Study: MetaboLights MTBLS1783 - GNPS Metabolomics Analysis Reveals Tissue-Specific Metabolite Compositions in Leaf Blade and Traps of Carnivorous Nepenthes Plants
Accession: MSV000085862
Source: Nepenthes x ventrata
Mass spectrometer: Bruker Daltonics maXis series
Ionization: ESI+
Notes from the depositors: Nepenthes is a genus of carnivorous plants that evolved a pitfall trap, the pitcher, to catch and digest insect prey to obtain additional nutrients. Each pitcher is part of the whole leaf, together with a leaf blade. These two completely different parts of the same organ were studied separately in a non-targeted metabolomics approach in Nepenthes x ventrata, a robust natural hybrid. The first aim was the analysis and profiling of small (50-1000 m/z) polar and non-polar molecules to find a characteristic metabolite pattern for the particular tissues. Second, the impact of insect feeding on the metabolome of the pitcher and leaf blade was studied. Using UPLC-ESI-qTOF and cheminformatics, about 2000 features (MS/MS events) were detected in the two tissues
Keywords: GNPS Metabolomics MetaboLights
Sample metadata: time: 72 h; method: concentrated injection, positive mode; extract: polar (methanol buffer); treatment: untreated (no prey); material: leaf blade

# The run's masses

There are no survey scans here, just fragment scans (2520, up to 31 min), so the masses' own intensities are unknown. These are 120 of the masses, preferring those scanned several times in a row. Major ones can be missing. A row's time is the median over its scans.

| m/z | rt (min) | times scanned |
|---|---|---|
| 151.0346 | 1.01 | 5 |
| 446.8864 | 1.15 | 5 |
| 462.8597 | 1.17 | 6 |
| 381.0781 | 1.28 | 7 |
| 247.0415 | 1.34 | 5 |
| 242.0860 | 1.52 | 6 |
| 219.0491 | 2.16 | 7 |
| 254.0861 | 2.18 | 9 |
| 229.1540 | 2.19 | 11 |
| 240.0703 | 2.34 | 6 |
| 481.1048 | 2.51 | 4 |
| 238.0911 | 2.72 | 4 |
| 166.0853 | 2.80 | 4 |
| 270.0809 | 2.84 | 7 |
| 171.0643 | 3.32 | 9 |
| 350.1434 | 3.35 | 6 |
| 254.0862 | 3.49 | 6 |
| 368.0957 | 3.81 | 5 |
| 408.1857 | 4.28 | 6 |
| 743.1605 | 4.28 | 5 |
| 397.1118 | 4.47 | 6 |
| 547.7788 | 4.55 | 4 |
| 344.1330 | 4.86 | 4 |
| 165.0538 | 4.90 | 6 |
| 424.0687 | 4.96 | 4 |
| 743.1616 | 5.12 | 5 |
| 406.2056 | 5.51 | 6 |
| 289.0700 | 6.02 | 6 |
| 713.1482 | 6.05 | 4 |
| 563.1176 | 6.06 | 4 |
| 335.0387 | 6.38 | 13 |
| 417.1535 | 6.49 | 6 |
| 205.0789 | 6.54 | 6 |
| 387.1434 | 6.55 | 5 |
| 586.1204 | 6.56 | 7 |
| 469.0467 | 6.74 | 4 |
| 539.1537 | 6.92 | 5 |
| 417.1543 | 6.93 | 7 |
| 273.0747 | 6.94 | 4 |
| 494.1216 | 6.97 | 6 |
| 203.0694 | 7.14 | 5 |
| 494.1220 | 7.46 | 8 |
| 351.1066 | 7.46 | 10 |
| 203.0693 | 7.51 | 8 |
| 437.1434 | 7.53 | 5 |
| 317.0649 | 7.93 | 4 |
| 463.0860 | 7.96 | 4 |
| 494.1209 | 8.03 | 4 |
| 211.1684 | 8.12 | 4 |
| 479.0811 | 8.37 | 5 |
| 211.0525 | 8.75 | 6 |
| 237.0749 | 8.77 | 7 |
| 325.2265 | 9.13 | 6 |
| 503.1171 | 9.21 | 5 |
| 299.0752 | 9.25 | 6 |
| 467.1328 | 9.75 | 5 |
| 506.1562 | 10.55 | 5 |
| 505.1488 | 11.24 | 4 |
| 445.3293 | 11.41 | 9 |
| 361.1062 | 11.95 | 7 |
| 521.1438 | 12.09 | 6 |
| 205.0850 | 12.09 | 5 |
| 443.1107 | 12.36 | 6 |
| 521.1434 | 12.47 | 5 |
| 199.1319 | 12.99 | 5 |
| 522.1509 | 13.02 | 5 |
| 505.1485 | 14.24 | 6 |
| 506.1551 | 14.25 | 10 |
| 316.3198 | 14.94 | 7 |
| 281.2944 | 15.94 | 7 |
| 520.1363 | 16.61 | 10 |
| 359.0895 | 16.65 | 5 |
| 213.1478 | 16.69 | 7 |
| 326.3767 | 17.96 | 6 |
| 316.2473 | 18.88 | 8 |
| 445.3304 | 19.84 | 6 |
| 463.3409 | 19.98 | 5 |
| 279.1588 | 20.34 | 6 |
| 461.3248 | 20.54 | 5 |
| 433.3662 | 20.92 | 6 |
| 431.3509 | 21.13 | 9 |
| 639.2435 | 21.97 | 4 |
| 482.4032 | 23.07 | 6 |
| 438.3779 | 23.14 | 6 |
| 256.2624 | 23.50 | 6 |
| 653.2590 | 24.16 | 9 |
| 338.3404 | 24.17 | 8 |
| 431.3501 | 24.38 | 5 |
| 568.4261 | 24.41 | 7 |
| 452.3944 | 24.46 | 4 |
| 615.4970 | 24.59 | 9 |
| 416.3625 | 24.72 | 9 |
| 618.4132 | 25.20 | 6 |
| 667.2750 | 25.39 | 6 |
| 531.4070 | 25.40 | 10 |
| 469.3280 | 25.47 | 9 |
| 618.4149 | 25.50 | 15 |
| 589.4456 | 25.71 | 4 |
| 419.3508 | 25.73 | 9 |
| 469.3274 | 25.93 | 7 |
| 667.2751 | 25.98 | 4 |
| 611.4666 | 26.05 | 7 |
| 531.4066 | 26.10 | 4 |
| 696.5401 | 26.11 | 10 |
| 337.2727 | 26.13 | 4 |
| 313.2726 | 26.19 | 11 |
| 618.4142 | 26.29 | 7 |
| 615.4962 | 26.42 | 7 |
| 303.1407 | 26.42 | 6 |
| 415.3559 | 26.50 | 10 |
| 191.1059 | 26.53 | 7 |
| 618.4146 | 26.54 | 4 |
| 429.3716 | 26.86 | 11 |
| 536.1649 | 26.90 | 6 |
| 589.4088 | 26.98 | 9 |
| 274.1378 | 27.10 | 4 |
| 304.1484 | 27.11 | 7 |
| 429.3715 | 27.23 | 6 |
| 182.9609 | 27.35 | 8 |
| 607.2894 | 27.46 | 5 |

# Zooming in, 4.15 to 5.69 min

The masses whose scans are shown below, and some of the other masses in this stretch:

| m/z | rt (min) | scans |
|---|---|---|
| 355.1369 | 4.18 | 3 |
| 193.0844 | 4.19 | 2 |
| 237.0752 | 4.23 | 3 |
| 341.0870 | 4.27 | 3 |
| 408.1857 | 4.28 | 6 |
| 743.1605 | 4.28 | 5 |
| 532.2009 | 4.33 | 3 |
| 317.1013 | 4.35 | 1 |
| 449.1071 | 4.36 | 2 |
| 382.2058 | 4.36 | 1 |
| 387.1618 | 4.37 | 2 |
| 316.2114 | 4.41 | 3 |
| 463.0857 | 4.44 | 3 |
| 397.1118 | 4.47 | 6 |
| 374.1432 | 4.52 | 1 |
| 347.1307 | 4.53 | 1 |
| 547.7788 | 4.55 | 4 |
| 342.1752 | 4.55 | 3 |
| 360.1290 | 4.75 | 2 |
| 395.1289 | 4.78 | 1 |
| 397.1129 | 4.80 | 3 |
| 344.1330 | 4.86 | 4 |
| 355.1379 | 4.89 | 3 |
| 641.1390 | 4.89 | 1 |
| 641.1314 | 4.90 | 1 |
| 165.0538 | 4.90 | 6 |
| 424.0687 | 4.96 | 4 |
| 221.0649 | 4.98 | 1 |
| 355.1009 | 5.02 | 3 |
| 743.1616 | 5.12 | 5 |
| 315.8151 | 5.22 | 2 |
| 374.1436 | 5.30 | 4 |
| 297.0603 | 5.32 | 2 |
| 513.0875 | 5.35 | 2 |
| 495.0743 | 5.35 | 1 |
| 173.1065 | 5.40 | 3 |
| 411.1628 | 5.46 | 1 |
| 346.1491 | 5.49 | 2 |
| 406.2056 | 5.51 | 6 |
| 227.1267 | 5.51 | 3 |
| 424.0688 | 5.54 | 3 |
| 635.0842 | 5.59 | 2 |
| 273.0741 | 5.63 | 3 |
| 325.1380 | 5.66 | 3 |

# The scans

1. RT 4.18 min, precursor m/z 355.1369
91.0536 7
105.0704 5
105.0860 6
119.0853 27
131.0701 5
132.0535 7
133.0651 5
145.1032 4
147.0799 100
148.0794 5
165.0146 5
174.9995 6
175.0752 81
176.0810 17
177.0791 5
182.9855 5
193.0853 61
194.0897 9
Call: C17H23O8+; most likely C17H22O8 as [M+H]+. No structure assigned.
Candidates for C17H22O8 [M+H]+, with the chance of each: CC1CC(=O)c2c(O)cccc2C1OC1OC(CO)C(O)C(O)C1O, p=10% | Cc1ccc(OC2OC(CO)C(O)C(O)C2O)c2c1CC(C)OC2=O (in silico), p=3% | other, p=87%
Assigned peaks: 193.0853 C11H13O3+ loss of C6H10O5 | 175.0752 C11H11O2+ loss of C6H12O6 | 147.0799 C10H11O+ | 133.0651 C9H9O+ | 131.0701 C6H11O3+ | 119.0853 C9H11+ | 105.0704 C8H9+ | 91.0536 C7H7+

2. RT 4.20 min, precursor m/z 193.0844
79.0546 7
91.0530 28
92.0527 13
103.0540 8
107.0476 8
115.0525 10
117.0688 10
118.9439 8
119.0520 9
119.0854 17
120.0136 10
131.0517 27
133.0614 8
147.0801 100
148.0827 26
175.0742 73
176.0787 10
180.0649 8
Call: C11H13O3+; most likely C11H12O3 as [M+H]+. No structure assigned. A better scan would help confirm this.
Assigned peaks: 175.0742 C11H11O2+ loss of H2O | 147.0801 C10H11O+ loss of CH2O2 | 119.0854 C9H11+ loss of C2H2O3 | 117.0688 C9H9+ loss of C2H4O3 | 107.0476 C7H7O+ loss of C4H6O2 | 103.0540 C8H7+ loss of C3H6O3 | 91.0530 C7H7+ loss of C4H6O3 | 79.0546 C6H7+ loss of C5H6O3

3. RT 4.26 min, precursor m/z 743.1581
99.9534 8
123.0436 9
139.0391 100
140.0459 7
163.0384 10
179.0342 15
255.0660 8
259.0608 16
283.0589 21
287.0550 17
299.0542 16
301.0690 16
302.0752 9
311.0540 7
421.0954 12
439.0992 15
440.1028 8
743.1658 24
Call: Best ion formula, uncertain: C35H35O16S+. A better scan would help confirm this.
Assigned peaks: 743.1658 precursor | 299.0542 C16H11O6+ | 287.0550 C15H11O6+ | 179.0342 C9H7O4+ | 163.0384 C9H7O3+ | 139.0391 C7H7O3+ | 123.0436 C7H7O2+

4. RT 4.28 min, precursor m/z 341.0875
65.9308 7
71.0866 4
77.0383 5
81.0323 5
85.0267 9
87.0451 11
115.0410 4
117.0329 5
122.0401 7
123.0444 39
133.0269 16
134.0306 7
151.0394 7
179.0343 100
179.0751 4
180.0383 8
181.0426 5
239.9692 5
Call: [M+H]+ of C15H16O9. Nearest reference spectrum Esculin, O=c1ccc2cc(OC3OC(CO)C(O)C(O)C3O)c(O)cc2o1; the fit is partial, so an isomer is as likely. The spectrum does not separate it from Cichoriin (O=c1ccc2cc(O)c(OC3OC(CO)C(O)C(O)C3O)cc2o1).
Assigned peaks: 179.0343 C9H7O4+ loss of C6H10O5 | 151.0394 C8H7O3+ loss of C7H10O6 | 133.0269 C8H5O2+ | 123.0444 C7H7O2+ | 77.0383 C6H5+

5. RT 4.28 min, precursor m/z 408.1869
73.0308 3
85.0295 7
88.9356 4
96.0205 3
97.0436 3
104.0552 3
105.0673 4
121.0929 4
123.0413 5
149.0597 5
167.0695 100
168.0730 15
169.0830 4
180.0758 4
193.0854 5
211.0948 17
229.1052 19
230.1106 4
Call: C17H30NO10+; most likely C17H26O10 as [M+NH4]+. No structure assigned.
Candidates for C17H26O10 [M+NH4]+, with the chance of each: COc1cc(CC(O)CO)cc(OC)c1OC1OC(CO)C(O)C(O)C1O, p=52% | Todatriol glucoside, COc1cc(CC(O)COC2OC(CO)C(O)C(O)C2O)cc(O)c1OC, p=10% | COc1cc(CC(O)COC2OC(CO)C(O)C(O)C2O)cc(OC)c1O, p=6% | other, p=32%
Assigned peaks: 229.1052 C11H17O5+ loss of C6H13NO5 | 211.0948 C11H15O4+ loss of C6H15NO6 | 193.0854 C11H13O3+ | 167.0695 C9H11O3+ | 149.0597 C9H9O2+

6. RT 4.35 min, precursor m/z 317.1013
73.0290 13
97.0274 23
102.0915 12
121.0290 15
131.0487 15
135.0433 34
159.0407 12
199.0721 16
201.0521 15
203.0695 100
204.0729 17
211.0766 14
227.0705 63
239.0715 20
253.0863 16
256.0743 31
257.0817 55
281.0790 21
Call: C17H17O6+; most likely C17H16O6 as [M+H]+. No structure assigned.
Candidates for C17H16O6 [M+H]+, with the chance of each: CC1(C)OC(CC(=O)O)CC2=C1C(=O)c1c(O)cccc1C2=O, p=4% | COc1cccc2c1C(=O)C1=C(CC(CC(=O)O)OC1C)C2=O, p=4% | COC(=O)CC1CC2=C(C(=O)c3c(O)cccc3C2=O)C(C)O1, p=4% | other, p=88%
Assigned peaks: 281.0790 C17H13O4+ loss of 2 H2O | 257.0817 C15H13O4+ loss of C2H4O2 | 253.0863 C16H13O3+ loss of CH2O2 + H2O | 227.0705 C14H11O3+ loss of C3H6O3 | 203.0695 C12H11O3+ loss of C5H6O3 | 135.0433 C8H7O2+ loss of C9H10O4 | 131.0487 C9H7O+ loss of C8H10O5 | 121.0290 C7H5O2+ loss of C10H12O4 | 97.0274 C5H5O2+ | 73.0290 C3H5O2+

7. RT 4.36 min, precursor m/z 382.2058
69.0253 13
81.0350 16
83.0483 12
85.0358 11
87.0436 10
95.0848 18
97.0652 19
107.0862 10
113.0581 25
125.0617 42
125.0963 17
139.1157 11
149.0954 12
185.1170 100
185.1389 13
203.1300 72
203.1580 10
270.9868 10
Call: Best ion formula, uncertain: C16H32NO9+.
Assigned peaks: 203.1300 C13H17NO+• | 185.1170 C10H17O3+ loss of C6H15NO6 | 149.0954 C10H13O+ | 125.0963 C8H13O+ | 107.0862 C8H11+ | 97.0652 C6H9O+ | 95.0848 C7H11+ | 87.0436 C4H7O2+ | 83.0483 C5H7O+

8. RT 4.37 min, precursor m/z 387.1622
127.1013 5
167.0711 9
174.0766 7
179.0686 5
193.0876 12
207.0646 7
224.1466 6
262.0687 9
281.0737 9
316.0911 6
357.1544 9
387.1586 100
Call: Best ion formula, uncertain: C16H28NaO9+. Another ion of the same compound would help confirm this.

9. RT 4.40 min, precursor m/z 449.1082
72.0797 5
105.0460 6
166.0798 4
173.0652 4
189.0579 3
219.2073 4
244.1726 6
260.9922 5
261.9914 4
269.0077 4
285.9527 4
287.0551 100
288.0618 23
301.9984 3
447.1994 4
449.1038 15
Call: The ion is C21H21O11+. A better scan would help confirm this.
Assigned peaks: 449.1038 precursor | 288.0618 C15H12O6+• | 287.0551 C15H11O6+ loss of C6H10O5

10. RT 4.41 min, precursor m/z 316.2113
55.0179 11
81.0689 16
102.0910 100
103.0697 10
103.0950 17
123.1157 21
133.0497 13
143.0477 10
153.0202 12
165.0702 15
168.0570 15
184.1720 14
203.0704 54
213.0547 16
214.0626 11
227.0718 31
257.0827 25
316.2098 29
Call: The ion is C16H30NO5+. A better scan would help confirm this.

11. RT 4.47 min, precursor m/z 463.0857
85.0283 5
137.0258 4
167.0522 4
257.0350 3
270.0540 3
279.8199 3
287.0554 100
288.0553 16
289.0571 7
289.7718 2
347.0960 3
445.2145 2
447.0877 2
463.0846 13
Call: [M+H]+ of C21H18O12; a weak lead is Scutellarein-7-glucuronide, O=C(O)C1OC(Oc2cc3oc(-c4ccc(O)cc4)cc(=O)c3c(O)c2O)C(O)C(O)C1O or something close to it. A better scan would help confirm this.
Candidates, with the chance of each: Scutellarein-7-glucuronide, O=C(O)C1OC(Oc2cc3oc(-c4ccc(O)cc4)cc(=O)c3c(O)c2O)C(O)C(O)C1O as [M+H]+, p=26% | O=C(O)C1OC(Oc2cc3c(O)cc(O)cc3[o+]c2-c2ccc(O)c(O)c2)C(O)C(O)C1O as [M]+, p=12% | O=C(O)C1OC(Oc2cc(O)c3cc(O)c(-c4ccc(O)c(O)c4)[o+]c3c2)C(O)C(O)C1O as [M]+, p=7% | O=C(O)C1OC(Oc2cc(-c3[o+]c4cc(O)cc(O)c4cc3O)ccc2O)C(O)C(O)C1O as [M]+, p=5% | Luteolin 3'-o-glucuronide, O=C(O)C1OC(Oc2cc(-c3cc(=O)c4c(O)cc(O)cc4o3)ccc2O)C(O)C(O)C1O as [M+H]+, p=3% | other, p=47%
Assigned peaks: 463.0846 precursor | 287.0554 C15H11O6+ loss of C6H8O6 | 85.0283 C4H5O2+

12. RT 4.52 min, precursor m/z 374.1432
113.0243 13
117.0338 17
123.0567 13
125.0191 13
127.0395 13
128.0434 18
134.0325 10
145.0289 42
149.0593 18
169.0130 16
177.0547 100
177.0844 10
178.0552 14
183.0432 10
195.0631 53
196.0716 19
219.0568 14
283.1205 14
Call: C16H24NO9+; most likely C16H20O9 as [M+NH4]+. No structure assigned.
Assigned peaks: 196.0716 C10H12O4+• | 195.0631 C10H11O4+ loss of C6H13NO5 | 183.0432 C12H7O2+ | 177.0547 C10H9O3+ loss of C6H15NO6 | 169.0130 C7H5O5+ | 149.0593 C9H9O2+ | 145.0289 C9H5O2+ | 127.0395 C6H7O3+ | 117.0338 C8H5O+

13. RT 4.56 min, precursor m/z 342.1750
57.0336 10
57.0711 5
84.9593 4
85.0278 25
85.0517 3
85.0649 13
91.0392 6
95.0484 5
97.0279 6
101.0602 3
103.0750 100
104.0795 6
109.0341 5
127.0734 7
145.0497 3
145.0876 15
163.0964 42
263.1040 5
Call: C13H28NO9+; most likely C13H24O9 as [M+NH4]+. No structure assigned.
Assigned peaks: 163.0964 C7H15O4+ loss of C6H13NO5 | 103.0750 C5H11O2+ | 97.0279 C5H5O2+ | 95.0484 C6H7O+ | 91.0392 C3H7O3+ | 85.0649 C5H9O+ | 85.0278 C4H5O2+ | 57.0336 C3H5O+

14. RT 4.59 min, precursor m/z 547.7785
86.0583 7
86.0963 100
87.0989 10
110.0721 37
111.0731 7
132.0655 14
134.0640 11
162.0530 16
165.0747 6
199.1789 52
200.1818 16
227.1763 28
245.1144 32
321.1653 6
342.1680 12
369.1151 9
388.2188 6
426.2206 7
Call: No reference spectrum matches. No formula scored well. By mass alone: 132.0655 C5H10NO3+, 86.0963 C5H12N+. Commonly read as 86.0963 (leucine or isoleucine immonium), though other structures fit.

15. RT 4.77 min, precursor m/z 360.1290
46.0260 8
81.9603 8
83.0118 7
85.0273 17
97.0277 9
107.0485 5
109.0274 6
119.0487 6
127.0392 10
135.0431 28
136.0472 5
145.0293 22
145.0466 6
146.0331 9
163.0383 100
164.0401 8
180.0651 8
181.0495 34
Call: Likely Glucocaffeic acid, O=C(O)C=Cc1ccc(OC2OC(CO)C(O)C(O)C2O)c(O)c1 or a close isomer (C15H18O9, [M+NH4]+). Class: Organooxygen compounds.
Candidates for C15H18O9 [M+NH4]+, with the chance of each: Glucocaffeic acid, O=C(O)C=Cc1ccc(OC2OC(CO)C(O)C(O)C2O)c(O)c1, p=22% | Caffeic acid 3-glucoside, O=C(O)C=Cc1ccc(O)c(OC2OC(CO)C(O)C(O)C2O)c1, p=21% | Caffeic acid hexoside, O=C(C=Cc1ccc(O)c(O)c1)OC1OC(CO)C(O)C(O)C1O, p=11% | other, p=46%
Assigned peaks: 181.0495 C9H9O4+ loss of C6H13NO5 | 180.0651 C9H10NO3+ loss of C6H12O6 | 163.0383 C9H7O3+ loss of C6H15NO6 | 135.0431 C8H7O2+ | 127.0392 C6H7O3+ | 119.0487 C8H7O+ | 109.0274 C6H5O2+ | 107.0485 C7H7O+ | 97.0277 C5H5O2+ | 85.0273 C4H5O2+ | 83.0118 C4H3O2+

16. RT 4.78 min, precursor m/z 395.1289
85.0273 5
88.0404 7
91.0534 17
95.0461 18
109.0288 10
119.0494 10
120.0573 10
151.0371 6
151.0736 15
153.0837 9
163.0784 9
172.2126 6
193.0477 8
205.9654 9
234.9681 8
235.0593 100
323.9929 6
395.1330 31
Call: Best ion formula, uncertain: C17H24NaO9+. A better scan would help confirm this.
Candidates for C17H24O9 [M+Na]+, with the chance of each: 1-[(pentanoyl)-phloroglucinyl]-glucopyranoside, CCCCC(=O)c1c(O)cc(O)cc1OC1OC(CO)C(O)C(O)C1O, p=10% | COc1cccc(OC)c1CCC(=O)OC1OC(CO)C(O)C(O)C1O, p=3% | other, p=87%
Assigned peaks: 395.1330 precursor | 235.0593 C12H11O5+ | 151.0736 C7H12NaO2+ | 151.0371 C6H8NaO3+ | 120.0573 C8H8O+• | 119.0494 C8H7O+ | 109.0288 C6H5O2+ | 95.0461 C4H8NaO+ | 91.0534 C7H7+ | 85.0273 C4H5O2+

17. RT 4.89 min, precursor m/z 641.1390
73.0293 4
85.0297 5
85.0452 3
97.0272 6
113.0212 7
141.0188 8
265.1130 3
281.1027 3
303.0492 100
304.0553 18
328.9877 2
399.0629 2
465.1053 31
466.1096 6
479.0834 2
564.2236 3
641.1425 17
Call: [M+H]+ of C27H28O18; a weak lead is Nelumboside, O=C(O)C1OC(Oc2c(-c3ccc(O)c(O)c3)oc3cc(O)cc(O)c3c2=O)C(O)C(O)C1OC1OC(CO)C(O)C(O)C1O or something close to it. Class: Flavonoids.
Assigned peaks: 303.0492 C15H11O7+ | 141.0188 C6H5O4+ | 97.0272 C5H5O2+

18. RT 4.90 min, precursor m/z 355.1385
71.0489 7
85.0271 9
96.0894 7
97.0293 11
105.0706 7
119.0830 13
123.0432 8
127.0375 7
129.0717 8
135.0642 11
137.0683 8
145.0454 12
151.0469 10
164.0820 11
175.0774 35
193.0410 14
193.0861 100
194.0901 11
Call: C17H23O8+; most likely C17H22O8 as [M+H]+. No structure assigned.
Assigned peaks: 193.0861 C11H13O3+ loss of C6H10O5 | 164.0820 C10H12O2+• | 135.0642 C5H11O4+ | 127.0375 C6H7O3+ | 123.0432 C7H7O2+ | 105.0706 C8H9+ | 97.0293 C5H5O2+ | 85.0271 C4H5O2+ | 71.0489 C4H7O+

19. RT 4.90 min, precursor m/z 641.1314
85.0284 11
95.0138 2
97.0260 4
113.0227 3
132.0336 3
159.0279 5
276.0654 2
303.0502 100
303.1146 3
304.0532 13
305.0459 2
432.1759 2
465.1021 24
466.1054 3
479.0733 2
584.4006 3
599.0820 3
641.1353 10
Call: [M+H]+ of C27H28O18; a weak lead is Nelumboside, O=C(O)C1OC(Oc2c(-c3ccc(O)c(O)c3)oc3cc(O)cc(O)c3c2=O)C(O)C(O)C1OC1OC(CO)C(O)C(O)C1O or something close to it.
Assigned peaks: 641.1353 precursor | 465.1021 C21H21O12+ loss of C6H8O6 | 303.0502 C15H11O7+ | 159.0279 C6H7O5+ | 85.0284 C4H5O2+

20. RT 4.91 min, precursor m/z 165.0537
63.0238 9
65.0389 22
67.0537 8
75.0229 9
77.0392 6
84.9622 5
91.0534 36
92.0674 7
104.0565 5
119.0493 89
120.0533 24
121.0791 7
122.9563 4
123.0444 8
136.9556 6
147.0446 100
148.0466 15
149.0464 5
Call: The ion is C9H9O3+.
Assigned peaks: 147.0446 C9H7O2+ loss of H2O | 123.0444 C7H7O2+ loss of C2H2O | 119.0493 C8H7O+ loss of CH2O2 | 91.0534 C7H7+ loss of C2H2O3 | 77.0392 C6H5+ loss of C3H4O3 | 67.0537 C5H7+ loss of C4H2O3 | 65.0389 C5H5+ loss of C4H4O3 | 63.0238 C5H3+ loss of C4H6O3

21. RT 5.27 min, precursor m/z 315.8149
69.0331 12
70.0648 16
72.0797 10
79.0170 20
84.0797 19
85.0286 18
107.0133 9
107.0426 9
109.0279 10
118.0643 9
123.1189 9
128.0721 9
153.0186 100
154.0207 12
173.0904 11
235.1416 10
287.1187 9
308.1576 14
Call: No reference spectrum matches. No formula scored well. By mass alone: 85.0286 C4H5O2+, 84.0797 C5H10N+, 72.0797 C4H10N+, 70.0648 C4H8N+. Commonly read as 84.0797 (lysine or pipecolate immonium), 70.0648 (proline immonium), though other structures fit.

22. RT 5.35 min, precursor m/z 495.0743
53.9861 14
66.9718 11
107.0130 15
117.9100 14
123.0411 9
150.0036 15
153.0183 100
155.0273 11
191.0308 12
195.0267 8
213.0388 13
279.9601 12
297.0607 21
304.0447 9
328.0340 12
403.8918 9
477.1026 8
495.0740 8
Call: The ion is C21H19O14+.
Assigned peaks: 495.0740 precursor | 297.0607 C13H13O8+ loss of C8H6O6 | 213.0388 C9H9O6+ | 153.0183 C7H5O4+

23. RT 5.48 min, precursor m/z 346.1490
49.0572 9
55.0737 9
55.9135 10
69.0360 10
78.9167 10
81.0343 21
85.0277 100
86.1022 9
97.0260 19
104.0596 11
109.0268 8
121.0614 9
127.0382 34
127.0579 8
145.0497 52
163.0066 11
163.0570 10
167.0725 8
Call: C15H24NO8+; most likely C15H20O8 as [M+NH4]+. No structure assigned.
Candidates for C15H20O8 [M+NH4]+, with the chance of each: 3-phenyllactyl-glucose, O=C(OC1OC(CO)C(O)C(O)C1O)C(O)Cc1ccccc1, p=14% | O=C(O)C(Cc1ccccc1)OC1OC(CO)C(O)C(O)C1O (in silico), p=6% | O=C(O)C(COC1OC(CO)C(O)C(O)C1O)c1ccccc1, p=3% | other, p=77%
Assigned peaks: 145.0497 C6H9O4+ | 127.0382 C6H7O3+ | 109.0268 C6H5O2+ | 85.0277 C4H5O2+ | 81.0343 C5H5O+

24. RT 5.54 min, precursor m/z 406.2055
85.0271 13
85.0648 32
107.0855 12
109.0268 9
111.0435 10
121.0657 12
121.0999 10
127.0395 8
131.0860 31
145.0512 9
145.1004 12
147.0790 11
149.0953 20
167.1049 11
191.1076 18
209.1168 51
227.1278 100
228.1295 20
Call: Formula C18H28O9, ion [M+NH4]+. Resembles 12:4+3O fatty acyl hexoside (C(CC=CCC1C(=O)CCC1CC(=O)O)OC1OC(CO)C(O)C(O)C1O) but not peak for peak; possibly an isomer.
Assigned peaks: 227.1278 C12H19O4+ loss of C6H13NO5 | 209.1168 C12H17O3+ loss of C6H15NO6 | 191.1076 C12H15O2+ | 167.1049 C10H15O2+ | 149.0953 C10H13O+ | 147.0790 C10H11O+ | 145.1004 C11H13+ | 131.0860 C10H11+ | 121.0999 C9H13+ | 121.0657 C8H9O+ | 111.0435 C6H7O2+ | 107.0855 C8H11+ | 85.0648 C5H9O+ | 85.0271 C4H5O2+

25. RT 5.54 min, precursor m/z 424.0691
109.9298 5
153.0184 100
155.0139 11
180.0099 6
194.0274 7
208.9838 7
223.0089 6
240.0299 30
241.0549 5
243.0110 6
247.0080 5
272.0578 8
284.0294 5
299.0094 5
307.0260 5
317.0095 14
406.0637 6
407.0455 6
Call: Best ion formula, uncertain: C20H20Cl2NO5+. A better scan would help confirm this.
Assigned peaks: 407.0455 C20H17Cl2O5+ loss of NH3 | 307.0260 C16H13Cl2O2+ loss of C4H7NO3 | 284.0294 C12H11ClNO5+ loss of C8H9Cl | 272.0578 C13H16Cl2NO+ loss of C7H4O4 | 247.0080 C14H9Cl2+ loss of C6H11NO5 | 241.0549 C13H15Cl2+ loss of C7H5NO5 | 155.0139 C7H6ClNO+• | 153.0184 C7H5O4+

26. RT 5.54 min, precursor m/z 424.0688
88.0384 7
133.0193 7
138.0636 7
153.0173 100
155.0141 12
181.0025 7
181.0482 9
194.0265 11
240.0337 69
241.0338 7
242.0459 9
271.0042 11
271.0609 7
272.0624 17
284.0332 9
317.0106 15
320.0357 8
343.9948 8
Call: Best ion formula, uncertain: C20H20Cl2NO5+. A better scan would help confirm this.
Assigned peaks: 317.0106 C17H11Cl2O2+ loss of C3H9NO3 | 284.0332 C12H11ClNO5+ loss of C8H9Cl | 271.0609 C15H11O5+ loss of C5H9Cl2N | 240.0337 C12H12Cl2N+ loss of C8H8O5 | 181.0482 C9H9O4+ | 153.0173 C7H5O4+ | 88.0384 C3H6NO2+

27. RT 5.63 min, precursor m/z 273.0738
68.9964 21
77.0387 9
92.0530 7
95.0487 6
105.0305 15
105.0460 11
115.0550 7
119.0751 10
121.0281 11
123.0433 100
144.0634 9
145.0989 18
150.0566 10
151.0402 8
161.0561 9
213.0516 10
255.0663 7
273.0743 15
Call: C15H13O5+; most likely C15H12O5 as [M+H]+. No structure assigned. A better scan would help confirm this.
Assigned peaks: 273.0743 precursor | 255.0663 C15H11O4+ loss of H2O | 123.0433 C7H7O2+ loss of C8H6O3 | 121.0281 C7H5O2+ loss of C8H8O3 | 115.0550 C9H7+ loss of C6H6O5 | 95.0487 C6H7O+ loss of C9H6O4 | 77.0387 C6H5+ loss of C9H8O5 | 68.9964 C3HO2+

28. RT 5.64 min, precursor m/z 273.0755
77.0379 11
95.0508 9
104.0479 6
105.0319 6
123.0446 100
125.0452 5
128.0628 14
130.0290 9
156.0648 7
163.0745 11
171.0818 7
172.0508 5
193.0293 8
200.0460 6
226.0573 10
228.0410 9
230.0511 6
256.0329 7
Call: Best ion formula, uncertain: C15H13O5+.
Assigned peaks: 128.0628 C10H8+• | 123.0446 C7H7O2+ loss of C8H6O3 | 77.0379 C6H5+ loss of C9H8O5

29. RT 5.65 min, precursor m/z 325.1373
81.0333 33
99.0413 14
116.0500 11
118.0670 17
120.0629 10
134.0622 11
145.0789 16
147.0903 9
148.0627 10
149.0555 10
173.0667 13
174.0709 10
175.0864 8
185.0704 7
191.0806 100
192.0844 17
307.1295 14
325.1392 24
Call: [M+H]+ of C15H20N2O6, probably Quinoxalinedione + 2Methyl +, Cc1cc2[nH]c(=O)c(=O)n(CC(O)C(O)C(O)CO)c2cc1C.
Candidates for C15H20N2O6 [M+H]+, with the chance of each: Quinoxalinedione + 2Methyl +, Cc1cc2[nH]c(=O)c(=O)n(CC(O)C(O)C(O)CO)c2cc1C, p=79% | other, p=21%
Assigned peaks: 325.1392 precursor | 307.1295 C15H19N2O5+ loss of H2O | 191.0806 C10H11N2O2+ (*n1c(=O)c(=O)[nH]c2cc(C)c(C)cc21) | 175.0864 C10H11N2O+ loss of C5H10O5 | 149.0555 C4H9N2O4+ loss of C11H12O2 | 147.0903 C9H11N2+ loss of C6H10O6 | 116.0500 C8H6N+ | 81.0333 C5H5O+

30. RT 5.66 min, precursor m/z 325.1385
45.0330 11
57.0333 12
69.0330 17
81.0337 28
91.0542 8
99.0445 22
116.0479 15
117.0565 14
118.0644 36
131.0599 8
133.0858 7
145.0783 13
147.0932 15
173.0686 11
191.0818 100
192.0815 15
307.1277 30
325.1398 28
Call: Tentatively Quinoxalinedione + 2Methyl +, Cc1cc2[nH]c(=O)c(=O)n(CC(O)C(O)C(O)CO)c2cc1C (C15H20N2O6, [M+H]+). Class: Diazanaphthalenes.
Candidates for C15H20N2O6 [M+H]+, with the chance of each: Quinoxalinedione + 2Methyl +, Cc1cc2[nH]c(=O)c(=O)n(CC(O)C(O)C(O)CO)c2cc1C, p=70% | other, p=30%
Assigned peaks: 325.1398 precursor | 307.1277 C15H19N2O5+ loss of H2O | 192.0815 C14H10N+ | 191.0818 C10H11N2O2+ loss of C5H10O4 | 133.0858 C6H13O3+ loss of C9H8N2O3 | 131.0599 C8H7N2+ loss of C7H14O6 | 118.0644 C8H8N+ | 117.0565 C8H7N+• | 99.0445 C5H7O2+ | 91.0542 C7H7+ | 81.0337 C5H5O+ | 69.0330 C4H5O+ | 57.0333 C3H5O+ | 45.0330 C2H5O+

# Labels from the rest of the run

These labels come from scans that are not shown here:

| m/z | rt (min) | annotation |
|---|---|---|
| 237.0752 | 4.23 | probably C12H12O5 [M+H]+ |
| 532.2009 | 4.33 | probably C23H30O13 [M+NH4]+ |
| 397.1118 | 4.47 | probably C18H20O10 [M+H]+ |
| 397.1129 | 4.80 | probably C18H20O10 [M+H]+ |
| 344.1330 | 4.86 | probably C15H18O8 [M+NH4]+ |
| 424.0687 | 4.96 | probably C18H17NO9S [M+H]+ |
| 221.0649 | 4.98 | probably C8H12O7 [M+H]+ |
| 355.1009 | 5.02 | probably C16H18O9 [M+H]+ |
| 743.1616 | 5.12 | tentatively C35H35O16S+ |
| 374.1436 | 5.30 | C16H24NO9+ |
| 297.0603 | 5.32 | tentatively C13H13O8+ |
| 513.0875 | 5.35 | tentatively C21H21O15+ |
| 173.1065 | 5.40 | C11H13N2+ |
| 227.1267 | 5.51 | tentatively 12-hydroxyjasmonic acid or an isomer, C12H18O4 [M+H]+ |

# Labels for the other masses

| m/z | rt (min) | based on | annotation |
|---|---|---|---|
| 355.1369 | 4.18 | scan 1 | probably C17H22O8 [M+H]+ |
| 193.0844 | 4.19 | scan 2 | probably C11H12O3 [M+H]+ |
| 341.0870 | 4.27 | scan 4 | tentatively Esculin or an isomer, C15H16O9 [M+H]+ |
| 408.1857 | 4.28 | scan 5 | probably C17H26O10 [M+NH4]+ |
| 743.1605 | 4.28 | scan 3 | tentatively C35H35O16S+ |
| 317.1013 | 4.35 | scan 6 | probably C17H16O6 [M+H]+ |
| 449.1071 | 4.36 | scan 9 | probably C21H21O11+ |
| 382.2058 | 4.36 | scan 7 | tentatively C16H32NO9+ |
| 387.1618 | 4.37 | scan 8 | tentatively C16H28NaO9+ |
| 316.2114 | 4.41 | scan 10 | probably C16H30NO5+ |
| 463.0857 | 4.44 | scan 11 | tentatively Scutellarein-7-glucuronide or an isomer, C21H18O12 [M+H]+ |
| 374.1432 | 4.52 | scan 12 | probably C16H20O9 [M+NH4]+ |
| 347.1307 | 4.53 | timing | probably [M+Na]+ of the molecule that gives 342.1752 (C13H24O9) |
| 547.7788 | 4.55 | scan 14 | unknown |
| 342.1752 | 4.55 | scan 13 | probably C13H24O9 [M+NH4]+ |
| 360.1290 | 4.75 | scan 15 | likely Glucocaffeic acid or an isomer, C15H18O9 [M+NH4]+ |
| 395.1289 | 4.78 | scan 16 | tentatively C17H24NaO9+ |
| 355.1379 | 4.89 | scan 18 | probably C17H22O8 [M+H]+ |
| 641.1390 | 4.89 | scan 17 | tentatively Nelumboside or an isomer, C27H28O18 [M+H]+ |
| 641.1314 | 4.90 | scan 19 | tentatively Nelumboside or an isomer, C27H28O18 [M+H]+ |
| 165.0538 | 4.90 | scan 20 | C9H9O3+ |
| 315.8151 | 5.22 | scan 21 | unknown |
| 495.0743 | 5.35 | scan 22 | C21H19O14+ |
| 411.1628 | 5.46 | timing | probably [M+Na]+ of the molecule that gives 406.2056 (tentatively 12:4+3O fatty acyl hexoside or an isomer) |
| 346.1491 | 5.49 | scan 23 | probably C15H20O8 [M+NH4]+ |
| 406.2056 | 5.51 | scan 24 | tentatively 12:4+3O fatty acyl hexoside or an isomer, C18H28O9 [M+NH4]+ |
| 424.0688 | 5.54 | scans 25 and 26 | tentatively C20H20Cl2NO5+ |
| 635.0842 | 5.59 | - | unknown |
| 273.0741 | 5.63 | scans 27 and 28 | probably C15H12O5 [M+H]+ |
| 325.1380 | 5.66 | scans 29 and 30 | likely Quinoxalinedione + 2Methyl +, C15H20N2O6 [M+H]+ |

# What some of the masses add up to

- At 4.55 min, 2 masses probably come from one molecule, C13H24O9: 342.1752 [M+NH4]+ and 347.1307 [M+Na]+.
- At 5.51 min, 2 masses probably come from one molecule, tentatively 12:4+3O fatty acyl hexoside or an isomer (C18H28O9): 406.2056 [M+NH4]+ and 411.1628 [M+Na]+.